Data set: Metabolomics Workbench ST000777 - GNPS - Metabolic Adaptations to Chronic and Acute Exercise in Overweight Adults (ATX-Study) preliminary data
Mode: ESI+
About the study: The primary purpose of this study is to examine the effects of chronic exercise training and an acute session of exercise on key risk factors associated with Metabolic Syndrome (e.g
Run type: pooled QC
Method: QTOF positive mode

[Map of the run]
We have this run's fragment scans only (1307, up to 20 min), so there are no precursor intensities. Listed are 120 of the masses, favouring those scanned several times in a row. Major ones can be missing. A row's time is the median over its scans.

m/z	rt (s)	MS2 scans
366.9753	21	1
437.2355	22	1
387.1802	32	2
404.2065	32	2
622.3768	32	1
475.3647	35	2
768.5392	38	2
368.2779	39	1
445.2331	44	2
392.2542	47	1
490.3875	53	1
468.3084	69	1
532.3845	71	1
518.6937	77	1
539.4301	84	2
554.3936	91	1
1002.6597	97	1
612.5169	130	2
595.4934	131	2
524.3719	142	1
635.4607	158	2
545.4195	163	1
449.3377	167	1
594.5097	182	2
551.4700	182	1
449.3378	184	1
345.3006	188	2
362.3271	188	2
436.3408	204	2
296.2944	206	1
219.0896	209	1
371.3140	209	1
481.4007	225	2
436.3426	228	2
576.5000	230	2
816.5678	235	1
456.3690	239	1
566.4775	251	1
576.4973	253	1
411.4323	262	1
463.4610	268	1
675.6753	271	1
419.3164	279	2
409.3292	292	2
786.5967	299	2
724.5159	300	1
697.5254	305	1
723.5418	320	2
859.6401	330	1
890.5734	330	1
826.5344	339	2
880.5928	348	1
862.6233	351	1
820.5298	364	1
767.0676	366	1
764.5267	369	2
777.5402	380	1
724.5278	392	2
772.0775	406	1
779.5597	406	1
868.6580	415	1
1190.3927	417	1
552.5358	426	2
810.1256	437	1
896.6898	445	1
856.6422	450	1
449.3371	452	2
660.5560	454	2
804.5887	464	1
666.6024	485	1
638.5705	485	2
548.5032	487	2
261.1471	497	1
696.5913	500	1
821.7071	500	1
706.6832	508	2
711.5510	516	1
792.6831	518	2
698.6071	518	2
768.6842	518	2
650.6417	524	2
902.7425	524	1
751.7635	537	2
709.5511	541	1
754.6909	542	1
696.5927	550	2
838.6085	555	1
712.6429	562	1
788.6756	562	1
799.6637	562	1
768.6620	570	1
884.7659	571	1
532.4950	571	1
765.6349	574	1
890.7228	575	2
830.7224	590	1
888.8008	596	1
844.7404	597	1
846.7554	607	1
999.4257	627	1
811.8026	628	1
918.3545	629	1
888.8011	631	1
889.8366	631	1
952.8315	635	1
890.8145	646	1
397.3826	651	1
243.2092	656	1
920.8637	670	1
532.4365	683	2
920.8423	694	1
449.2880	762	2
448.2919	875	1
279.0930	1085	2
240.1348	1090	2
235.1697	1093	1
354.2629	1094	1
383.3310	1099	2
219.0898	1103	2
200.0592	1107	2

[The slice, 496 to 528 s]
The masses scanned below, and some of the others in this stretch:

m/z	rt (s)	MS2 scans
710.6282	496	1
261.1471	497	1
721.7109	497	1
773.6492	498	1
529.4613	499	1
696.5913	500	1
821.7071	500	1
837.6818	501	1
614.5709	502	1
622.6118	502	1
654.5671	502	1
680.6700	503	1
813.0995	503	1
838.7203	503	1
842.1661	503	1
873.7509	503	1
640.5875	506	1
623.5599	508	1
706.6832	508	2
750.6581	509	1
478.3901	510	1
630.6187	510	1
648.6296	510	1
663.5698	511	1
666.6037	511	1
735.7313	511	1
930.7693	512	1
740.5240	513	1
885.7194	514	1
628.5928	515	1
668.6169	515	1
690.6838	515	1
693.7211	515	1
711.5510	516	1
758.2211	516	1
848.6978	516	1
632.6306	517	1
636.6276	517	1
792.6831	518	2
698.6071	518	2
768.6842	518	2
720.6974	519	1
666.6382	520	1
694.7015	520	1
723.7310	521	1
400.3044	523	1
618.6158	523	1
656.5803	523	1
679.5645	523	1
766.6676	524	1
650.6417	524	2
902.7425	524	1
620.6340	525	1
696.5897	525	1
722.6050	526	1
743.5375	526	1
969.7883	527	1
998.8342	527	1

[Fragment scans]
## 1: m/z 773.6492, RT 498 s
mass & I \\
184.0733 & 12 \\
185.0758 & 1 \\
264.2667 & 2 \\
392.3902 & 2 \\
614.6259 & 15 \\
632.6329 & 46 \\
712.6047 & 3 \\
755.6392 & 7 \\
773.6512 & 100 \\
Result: Ion formula C44H90N2O6P+; adduct and structure open.
Peak formulas, by exact mass: 184.0733 C5H15NO4P+; 392.3902 C26H50NO+; 614.6259 C42H80NO+; 632.6329 C42H82NO2+ (C2H8NO4P lost); 712.6047 C42H83NO5P+ (C2H7NO lost); 773.6512 C44H90N2O6P+ precursor

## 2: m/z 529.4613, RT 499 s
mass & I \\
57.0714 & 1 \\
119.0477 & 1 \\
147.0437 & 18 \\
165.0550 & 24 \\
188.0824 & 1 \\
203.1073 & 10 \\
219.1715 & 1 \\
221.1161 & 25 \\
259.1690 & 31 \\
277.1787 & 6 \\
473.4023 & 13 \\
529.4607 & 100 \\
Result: Tentatively CCCCCCCCCCCCCCCCCCOC(=O)C=Cc1cc(C(C)(C)C)c(O)c(C(C)(C)C)c1 or a related isomer (C35H60O3, [M+H]+). Likely class: Fatty Acyls.
Peak formulas, by exact mass: 147.0437 C9H7O2+; 165.0550 C9H9O3+; 203.1073 C13H15O2+; 259.1690 C17H23O2+; 473.4023 C31H53O3+ (C4H8 lost); 529.4607 C35H61O3+ precursor

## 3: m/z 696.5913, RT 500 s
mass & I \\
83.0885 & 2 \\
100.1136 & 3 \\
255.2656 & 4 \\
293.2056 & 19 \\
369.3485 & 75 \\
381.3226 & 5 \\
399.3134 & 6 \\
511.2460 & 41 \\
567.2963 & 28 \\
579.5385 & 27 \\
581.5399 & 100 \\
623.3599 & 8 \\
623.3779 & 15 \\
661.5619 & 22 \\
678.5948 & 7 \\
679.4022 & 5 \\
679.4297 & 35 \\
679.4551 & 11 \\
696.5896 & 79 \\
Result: Tentative composition C45H78NO4+. This scan alone may not settle the call.

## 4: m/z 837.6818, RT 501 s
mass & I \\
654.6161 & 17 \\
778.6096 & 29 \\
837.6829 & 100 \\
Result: Probably SM 42:1;O2, C47H95N2O6P, as [M+Na]+.
Peak formulas, by exact mass: 778.6096 C44H86NNaO6P+ (C3H9N lost); 837.6829 C47H95N2NaO6P+ precursor

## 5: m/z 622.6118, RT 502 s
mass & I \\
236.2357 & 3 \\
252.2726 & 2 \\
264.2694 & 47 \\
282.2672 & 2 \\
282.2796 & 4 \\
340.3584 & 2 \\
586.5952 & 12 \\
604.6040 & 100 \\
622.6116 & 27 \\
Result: [M+H]+ of Cer 18:1;O2/22:0, C40H79NO3 (rule-based lipid annotation). Double-bond positions are not determined.
Peak formulas, by exact mass: 264.2694 C18H34N+; 282.2796 C18H36NO+; 586.5952 C40H76NO+ (2 H2O lost); 604.6040 C40H78NO2+ (H2O lost); 622.6116 C40H80NO3+ precursor

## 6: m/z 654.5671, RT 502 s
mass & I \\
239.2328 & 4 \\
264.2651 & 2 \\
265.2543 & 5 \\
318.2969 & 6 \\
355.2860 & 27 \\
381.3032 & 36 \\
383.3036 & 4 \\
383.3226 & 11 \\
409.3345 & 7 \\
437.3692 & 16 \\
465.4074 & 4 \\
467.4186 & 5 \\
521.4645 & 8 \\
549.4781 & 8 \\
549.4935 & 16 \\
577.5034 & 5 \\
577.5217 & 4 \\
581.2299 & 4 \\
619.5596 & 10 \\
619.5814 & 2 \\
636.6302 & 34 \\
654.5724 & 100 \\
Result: Ion formula C39H76NO6+; adduct and structure open. Likely class: Glycerolipids. This scan alone may not settle the call.
Peak formulas, by exact mass: 265.2543 C18H33O+; 355.2860 C21H39O4+; 381.3032 C23H41O4+; 409.3345 C25H45O4+; 549.4781 C34H63NO4+•; 549.4935 C38H63NO+•; 577.5217 C37H69O4+ (C2H7NO2 lost); 654.5724 C39H76NO6+ precursor

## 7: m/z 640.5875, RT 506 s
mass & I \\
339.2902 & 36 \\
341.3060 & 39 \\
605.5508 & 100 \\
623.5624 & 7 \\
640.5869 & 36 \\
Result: [M+NH4]+ of DG 18:0_18:1, C39H74O5 (rule-based lipid annotation). Double-bond positions are not determined.
Peak formulas, by exact mass: 339.2902 C21H39O3+; 341.3060 C21H41O3+; 605.5508 C39H73O4+ (H2O + NH3 lost); 623.5624 C39H75O5+ (NH3 lost); 640.5869 C39H78NO5+ precursor

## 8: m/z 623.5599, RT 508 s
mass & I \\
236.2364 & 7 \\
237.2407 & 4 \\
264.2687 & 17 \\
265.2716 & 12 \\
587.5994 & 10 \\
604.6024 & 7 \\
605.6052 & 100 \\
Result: Comes out with scan 7, and together they fit one molecule, C39H74O5, as [M+NH4]+ there and [M+H]+ here. So this ion is probably C39H75O5+.

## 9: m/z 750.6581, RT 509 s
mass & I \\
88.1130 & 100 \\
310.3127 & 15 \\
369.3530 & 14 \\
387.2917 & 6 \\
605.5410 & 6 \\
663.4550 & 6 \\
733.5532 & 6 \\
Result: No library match. Tentative formulas, best first: C46H88NO6+ 0.39. Low-mass fragments fit 88.1130 C5H14N+.

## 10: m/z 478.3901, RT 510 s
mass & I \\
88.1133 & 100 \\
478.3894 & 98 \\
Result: Tentative composition C29H52NO4+. This scan alone may not settle the call.
Peak formulas, by exact mass: 88.1133 C5H14N+; 478.3894 C29H52NO4+ precursor

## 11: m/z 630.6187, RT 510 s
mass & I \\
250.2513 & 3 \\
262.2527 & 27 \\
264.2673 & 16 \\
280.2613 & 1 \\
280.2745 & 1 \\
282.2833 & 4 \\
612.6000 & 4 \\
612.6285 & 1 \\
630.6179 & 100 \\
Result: The ion is best explained as C42H80NO2+.
Peak formulas, by exact mass: 262.2527 C18H32N+; 630.6179 C42H80NO2+ precursor

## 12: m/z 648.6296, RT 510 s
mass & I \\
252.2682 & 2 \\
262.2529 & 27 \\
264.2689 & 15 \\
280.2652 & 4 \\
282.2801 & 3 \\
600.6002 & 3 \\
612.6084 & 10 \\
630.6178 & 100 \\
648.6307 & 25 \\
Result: Ion formula C42H82NO3+; adduct and structure open. Likely class: Sphingolipids.
Peak formulas, by exact mass: 262.2529 C18H32N+; 264.2689 C18H34N+; 612.6084 C42H78NO+ (2 H2O lost); 630.6178 C42H80NO2+ (H2O lost); 648.6307 C42H82NO3+ precursor

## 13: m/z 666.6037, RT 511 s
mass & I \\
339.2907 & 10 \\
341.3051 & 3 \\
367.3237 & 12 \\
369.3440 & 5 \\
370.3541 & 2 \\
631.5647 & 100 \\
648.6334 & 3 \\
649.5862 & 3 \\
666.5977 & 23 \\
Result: Likely formula C41H76O5 ([M+NH4]+, ion C41H80NO5+). Likely class: Glycerolipids.
Peak formulas, by exact mass: 339.2907 C21H39O3+; 367.3237 C23H43O3+; 631.5647 C41H75O4+ (H2O + NH3 lost); 666.5977 C41H80NO5+ precursor

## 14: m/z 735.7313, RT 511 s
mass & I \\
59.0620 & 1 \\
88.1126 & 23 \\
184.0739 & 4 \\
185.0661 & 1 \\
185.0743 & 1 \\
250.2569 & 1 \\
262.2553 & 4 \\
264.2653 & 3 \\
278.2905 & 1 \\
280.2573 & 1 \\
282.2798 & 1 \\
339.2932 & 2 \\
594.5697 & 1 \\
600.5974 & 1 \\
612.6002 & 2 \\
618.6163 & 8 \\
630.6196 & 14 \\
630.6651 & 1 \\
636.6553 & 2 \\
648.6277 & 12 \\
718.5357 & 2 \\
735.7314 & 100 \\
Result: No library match. Tentative formulas, best first: C47H95N2O3+ 0.12. Low-mass fragments fit 88.1126 C5H14N+.

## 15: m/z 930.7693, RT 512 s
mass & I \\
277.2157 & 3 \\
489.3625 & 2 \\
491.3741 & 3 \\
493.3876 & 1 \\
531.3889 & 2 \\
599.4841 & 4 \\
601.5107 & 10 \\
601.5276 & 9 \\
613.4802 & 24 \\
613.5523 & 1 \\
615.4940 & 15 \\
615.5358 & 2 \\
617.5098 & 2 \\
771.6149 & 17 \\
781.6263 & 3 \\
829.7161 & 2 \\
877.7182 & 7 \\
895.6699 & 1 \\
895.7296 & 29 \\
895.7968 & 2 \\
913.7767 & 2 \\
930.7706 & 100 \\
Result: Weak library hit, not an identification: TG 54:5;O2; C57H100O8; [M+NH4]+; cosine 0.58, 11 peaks. Formula: undetermined.

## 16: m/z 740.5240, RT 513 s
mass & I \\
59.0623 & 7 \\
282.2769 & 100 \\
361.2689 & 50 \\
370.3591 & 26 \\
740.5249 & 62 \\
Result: Tentative composition C41H75NO8P+.

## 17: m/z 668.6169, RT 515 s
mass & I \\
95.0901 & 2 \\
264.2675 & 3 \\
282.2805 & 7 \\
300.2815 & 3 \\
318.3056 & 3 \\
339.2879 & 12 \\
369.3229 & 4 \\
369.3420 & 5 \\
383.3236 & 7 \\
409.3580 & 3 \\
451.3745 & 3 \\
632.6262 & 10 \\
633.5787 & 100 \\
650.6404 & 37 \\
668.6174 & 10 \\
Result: Ion formula C41H82NO5+; adduct and structure open. This scan alone may not settle the call.

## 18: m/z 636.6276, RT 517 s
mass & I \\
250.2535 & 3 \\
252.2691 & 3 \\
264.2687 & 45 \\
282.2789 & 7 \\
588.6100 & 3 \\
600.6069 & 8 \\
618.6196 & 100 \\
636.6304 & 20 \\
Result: The fragments point to ceramide: Cer 18:1;O2/23:0, C41H81NO3, [M+H]+.
Peak formulas, by exact mass: 264.2687 C18H34N+; 282.2789 C18H36NO+; 600.6069 C41H78NO+ (2 H2O lost); 618.6196 C41H80NO2+ (H2O lost); 636.6304 C41H82NO3+ precursor

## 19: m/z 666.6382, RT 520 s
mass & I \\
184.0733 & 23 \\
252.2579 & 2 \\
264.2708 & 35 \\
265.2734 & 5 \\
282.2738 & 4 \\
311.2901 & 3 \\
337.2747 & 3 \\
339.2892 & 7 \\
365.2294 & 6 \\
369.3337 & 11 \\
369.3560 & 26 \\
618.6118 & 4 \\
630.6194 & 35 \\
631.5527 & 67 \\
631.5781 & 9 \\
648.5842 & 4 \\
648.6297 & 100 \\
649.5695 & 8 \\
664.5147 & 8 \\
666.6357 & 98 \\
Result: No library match. Formula: undetermined. Losses from the precursor: H2O to 648.6297, 2 H2O to 630.6194.

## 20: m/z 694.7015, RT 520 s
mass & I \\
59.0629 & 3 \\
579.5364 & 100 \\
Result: Likely inorganic or metal-containing ion.

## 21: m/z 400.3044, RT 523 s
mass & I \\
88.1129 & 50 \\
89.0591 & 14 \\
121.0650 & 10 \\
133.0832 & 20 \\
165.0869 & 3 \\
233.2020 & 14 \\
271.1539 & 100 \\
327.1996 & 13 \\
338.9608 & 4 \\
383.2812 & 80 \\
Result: Ion formula C22H42NO5+; adduct and structure open. Likely class: Benzene and substituted derivatives.
Peak formulas, by exact mass: 121.0650 C8H9O+; 271.1539 C14H23O5+ (C8H19N lost); 383.2812 C22H39O5+ (NH3 lost)

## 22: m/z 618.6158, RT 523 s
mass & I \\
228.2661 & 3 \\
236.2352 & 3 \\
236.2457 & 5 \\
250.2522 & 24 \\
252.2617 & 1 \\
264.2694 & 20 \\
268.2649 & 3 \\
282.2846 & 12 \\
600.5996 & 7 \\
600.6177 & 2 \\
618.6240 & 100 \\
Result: Fragments are those of a ceramide. Mass fits Cer 41:1;O2, C41H81NO3, as [M+H-H2O]+. Only the total of carbons and double bonds is known.
Peak formulas, by exact mass: 250.2522 C17H32N+; 264.2694 C18H34N+; 268.2649 C17H34NO+; 618.6240 C41H80NO2+ precursor

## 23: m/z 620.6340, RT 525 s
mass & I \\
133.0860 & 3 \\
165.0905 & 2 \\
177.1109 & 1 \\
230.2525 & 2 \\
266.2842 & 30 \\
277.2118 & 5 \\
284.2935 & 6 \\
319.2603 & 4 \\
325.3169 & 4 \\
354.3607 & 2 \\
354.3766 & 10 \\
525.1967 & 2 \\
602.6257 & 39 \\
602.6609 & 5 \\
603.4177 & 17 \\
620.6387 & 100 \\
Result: Tentative composition C41H82NO2+. Another ion of the same compound would help confirm this.
Peak formulas, by exact mass: 266.2842 C18H36N+; 602.6257 C41H80NO+ (H2O lost); 620.6387 C41H82NO2+ precursor

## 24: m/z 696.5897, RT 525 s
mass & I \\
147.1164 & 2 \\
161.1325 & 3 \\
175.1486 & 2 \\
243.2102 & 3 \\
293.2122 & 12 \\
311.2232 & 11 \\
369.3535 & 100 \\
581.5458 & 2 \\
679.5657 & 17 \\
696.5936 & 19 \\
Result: Likely formula C45H74O4 ([M+NH4]+, ion C45H78NO4+). Likely class: Steroids and steroid derivatives.
Peak formulas, by exact mass: 293.2122 C18H29O3+; 311.2232 C18H31O4+; 369.3535 C27H45+; 679.5657 C45H75O4+ (NH3 lost); 696.5936 C45H78NO4+ precursor

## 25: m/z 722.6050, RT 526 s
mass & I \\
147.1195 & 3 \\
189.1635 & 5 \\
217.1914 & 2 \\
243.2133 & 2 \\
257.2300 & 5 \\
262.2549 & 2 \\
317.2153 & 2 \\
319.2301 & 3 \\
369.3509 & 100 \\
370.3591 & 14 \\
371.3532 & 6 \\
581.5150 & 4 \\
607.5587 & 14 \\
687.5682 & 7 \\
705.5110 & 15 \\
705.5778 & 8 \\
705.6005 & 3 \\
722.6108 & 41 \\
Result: Probably CE 20:4;O2, C47H76O4, as [M+NH4]+.
Peak formulas, by exact mass: 189.1635 C14H21+; 369.3509 C27H45+; 370.3591 C27H46+•; 722.6108 C47H80NO4+ precursor

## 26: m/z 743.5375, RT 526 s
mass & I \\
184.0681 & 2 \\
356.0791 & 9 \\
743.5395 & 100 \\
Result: Comes out with scan 25, and the two masses fit one molecule, C47H76O4, as [M+NH4]+ there and [M+K]+ here. The ion is then C47H76KO4+.

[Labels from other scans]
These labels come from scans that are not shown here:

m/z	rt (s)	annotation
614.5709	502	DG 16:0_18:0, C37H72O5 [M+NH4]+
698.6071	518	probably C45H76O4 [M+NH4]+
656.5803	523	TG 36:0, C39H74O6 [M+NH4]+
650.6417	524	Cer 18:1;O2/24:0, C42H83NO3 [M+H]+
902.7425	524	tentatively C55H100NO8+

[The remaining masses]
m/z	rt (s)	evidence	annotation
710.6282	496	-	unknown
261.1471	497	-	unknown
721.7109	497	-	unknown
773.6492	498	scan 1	C44H90N2O6P+
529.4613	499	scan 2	tentatively CCCCCCCCCCCCCCCCCCOC(=O)C=Cc1cc(C(C)(C)C)c(O)c(C(C)(C)C)c1 or an isomer, C35H60O3 [M+H]+, usually a lab contaminant
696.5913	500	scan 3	tentatively C45H78NO4+
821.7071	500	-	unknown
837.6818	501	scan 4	likely SM 42:1;O2, C47H95N2O6P [M+Na]+
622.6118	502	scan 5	Cer 18:1;O2/22:0, C40H79NO3 [M+H]+
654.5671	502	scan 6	probably C39H76NO6+
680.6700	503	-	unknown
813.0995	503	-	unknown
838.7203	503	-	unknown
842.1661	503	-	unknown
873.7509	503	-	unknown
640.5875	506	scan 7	DG 18:0_18:1, C39H74O5 [M+NH4]+
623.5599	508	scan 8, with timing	probably [M+H]+ of the molecule that gives 640.5875 (DG 18:0_18:1)
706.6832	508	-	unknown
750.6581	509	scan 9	unknown
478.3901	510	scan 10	tentatively C29H52NO4+
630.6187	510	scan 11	C42H80NO2+
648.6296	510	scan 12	C42H82NO3+
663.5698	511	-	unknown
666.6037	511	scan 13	probably C41H76O5 [M+NH4]+
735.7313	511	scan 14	unknown
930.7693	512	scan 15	unknown
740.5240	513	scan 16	tentatively C41H75NO8P+
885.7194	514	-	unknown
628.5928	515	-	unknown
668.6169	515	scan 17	probably C41H82NO5+
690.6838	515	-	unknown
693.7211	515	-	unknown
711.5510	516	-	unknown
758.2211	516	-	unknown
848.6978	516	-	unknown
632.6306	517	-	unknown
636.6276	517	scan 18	Cer 18:1;O2/23:0, C41H81NO3 [M+H]+
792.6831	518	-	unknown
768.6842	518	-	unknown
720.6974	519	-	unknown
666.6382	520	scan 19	unknown
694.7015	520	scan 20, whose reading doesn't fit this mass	unknown
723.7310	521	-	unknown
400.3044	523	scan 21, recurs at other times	C22H42NO5+ (perhaps background, or a peak's tail)
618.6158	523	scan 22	Cer 41:1;O2, C41H81NO3 [M+H-H2O]+
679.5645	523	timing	probably [M+H]+ of the molecule that gives 696.5897 (C45H74O4)
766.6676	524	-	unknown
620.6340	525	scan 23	tentatively C41H82NO2+
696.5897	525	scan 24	probably C45H74O4 [M+NH4]+
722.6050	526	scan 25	likely CE 20:4;O2, C47H76O4 [M+NH4]+
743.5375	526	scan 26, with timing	probably [M+K]+ of the molecule that gives 722.6050 (likely CE 20:4;O2)
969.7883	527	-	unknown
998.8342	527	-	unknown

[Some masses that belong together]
- At 506 s, 2 masses probably come from one molecule, DG 18:0_18:1 (C39H74O5): 640.5875 [M+NH4]+ and 623.5599 [M+H]+.
- At 525 s, 2 masses probably come from one molecule, C45H74O4: 696.5897 [M+NH4]+ and 679.5645 [M+H]+.
- At 526 s, 2 masses probably come from one molecule, likely CE 20:4;O2 (C47H76O4): 722.6050 [M+NH4]+ and 743.5375 [M+K]+.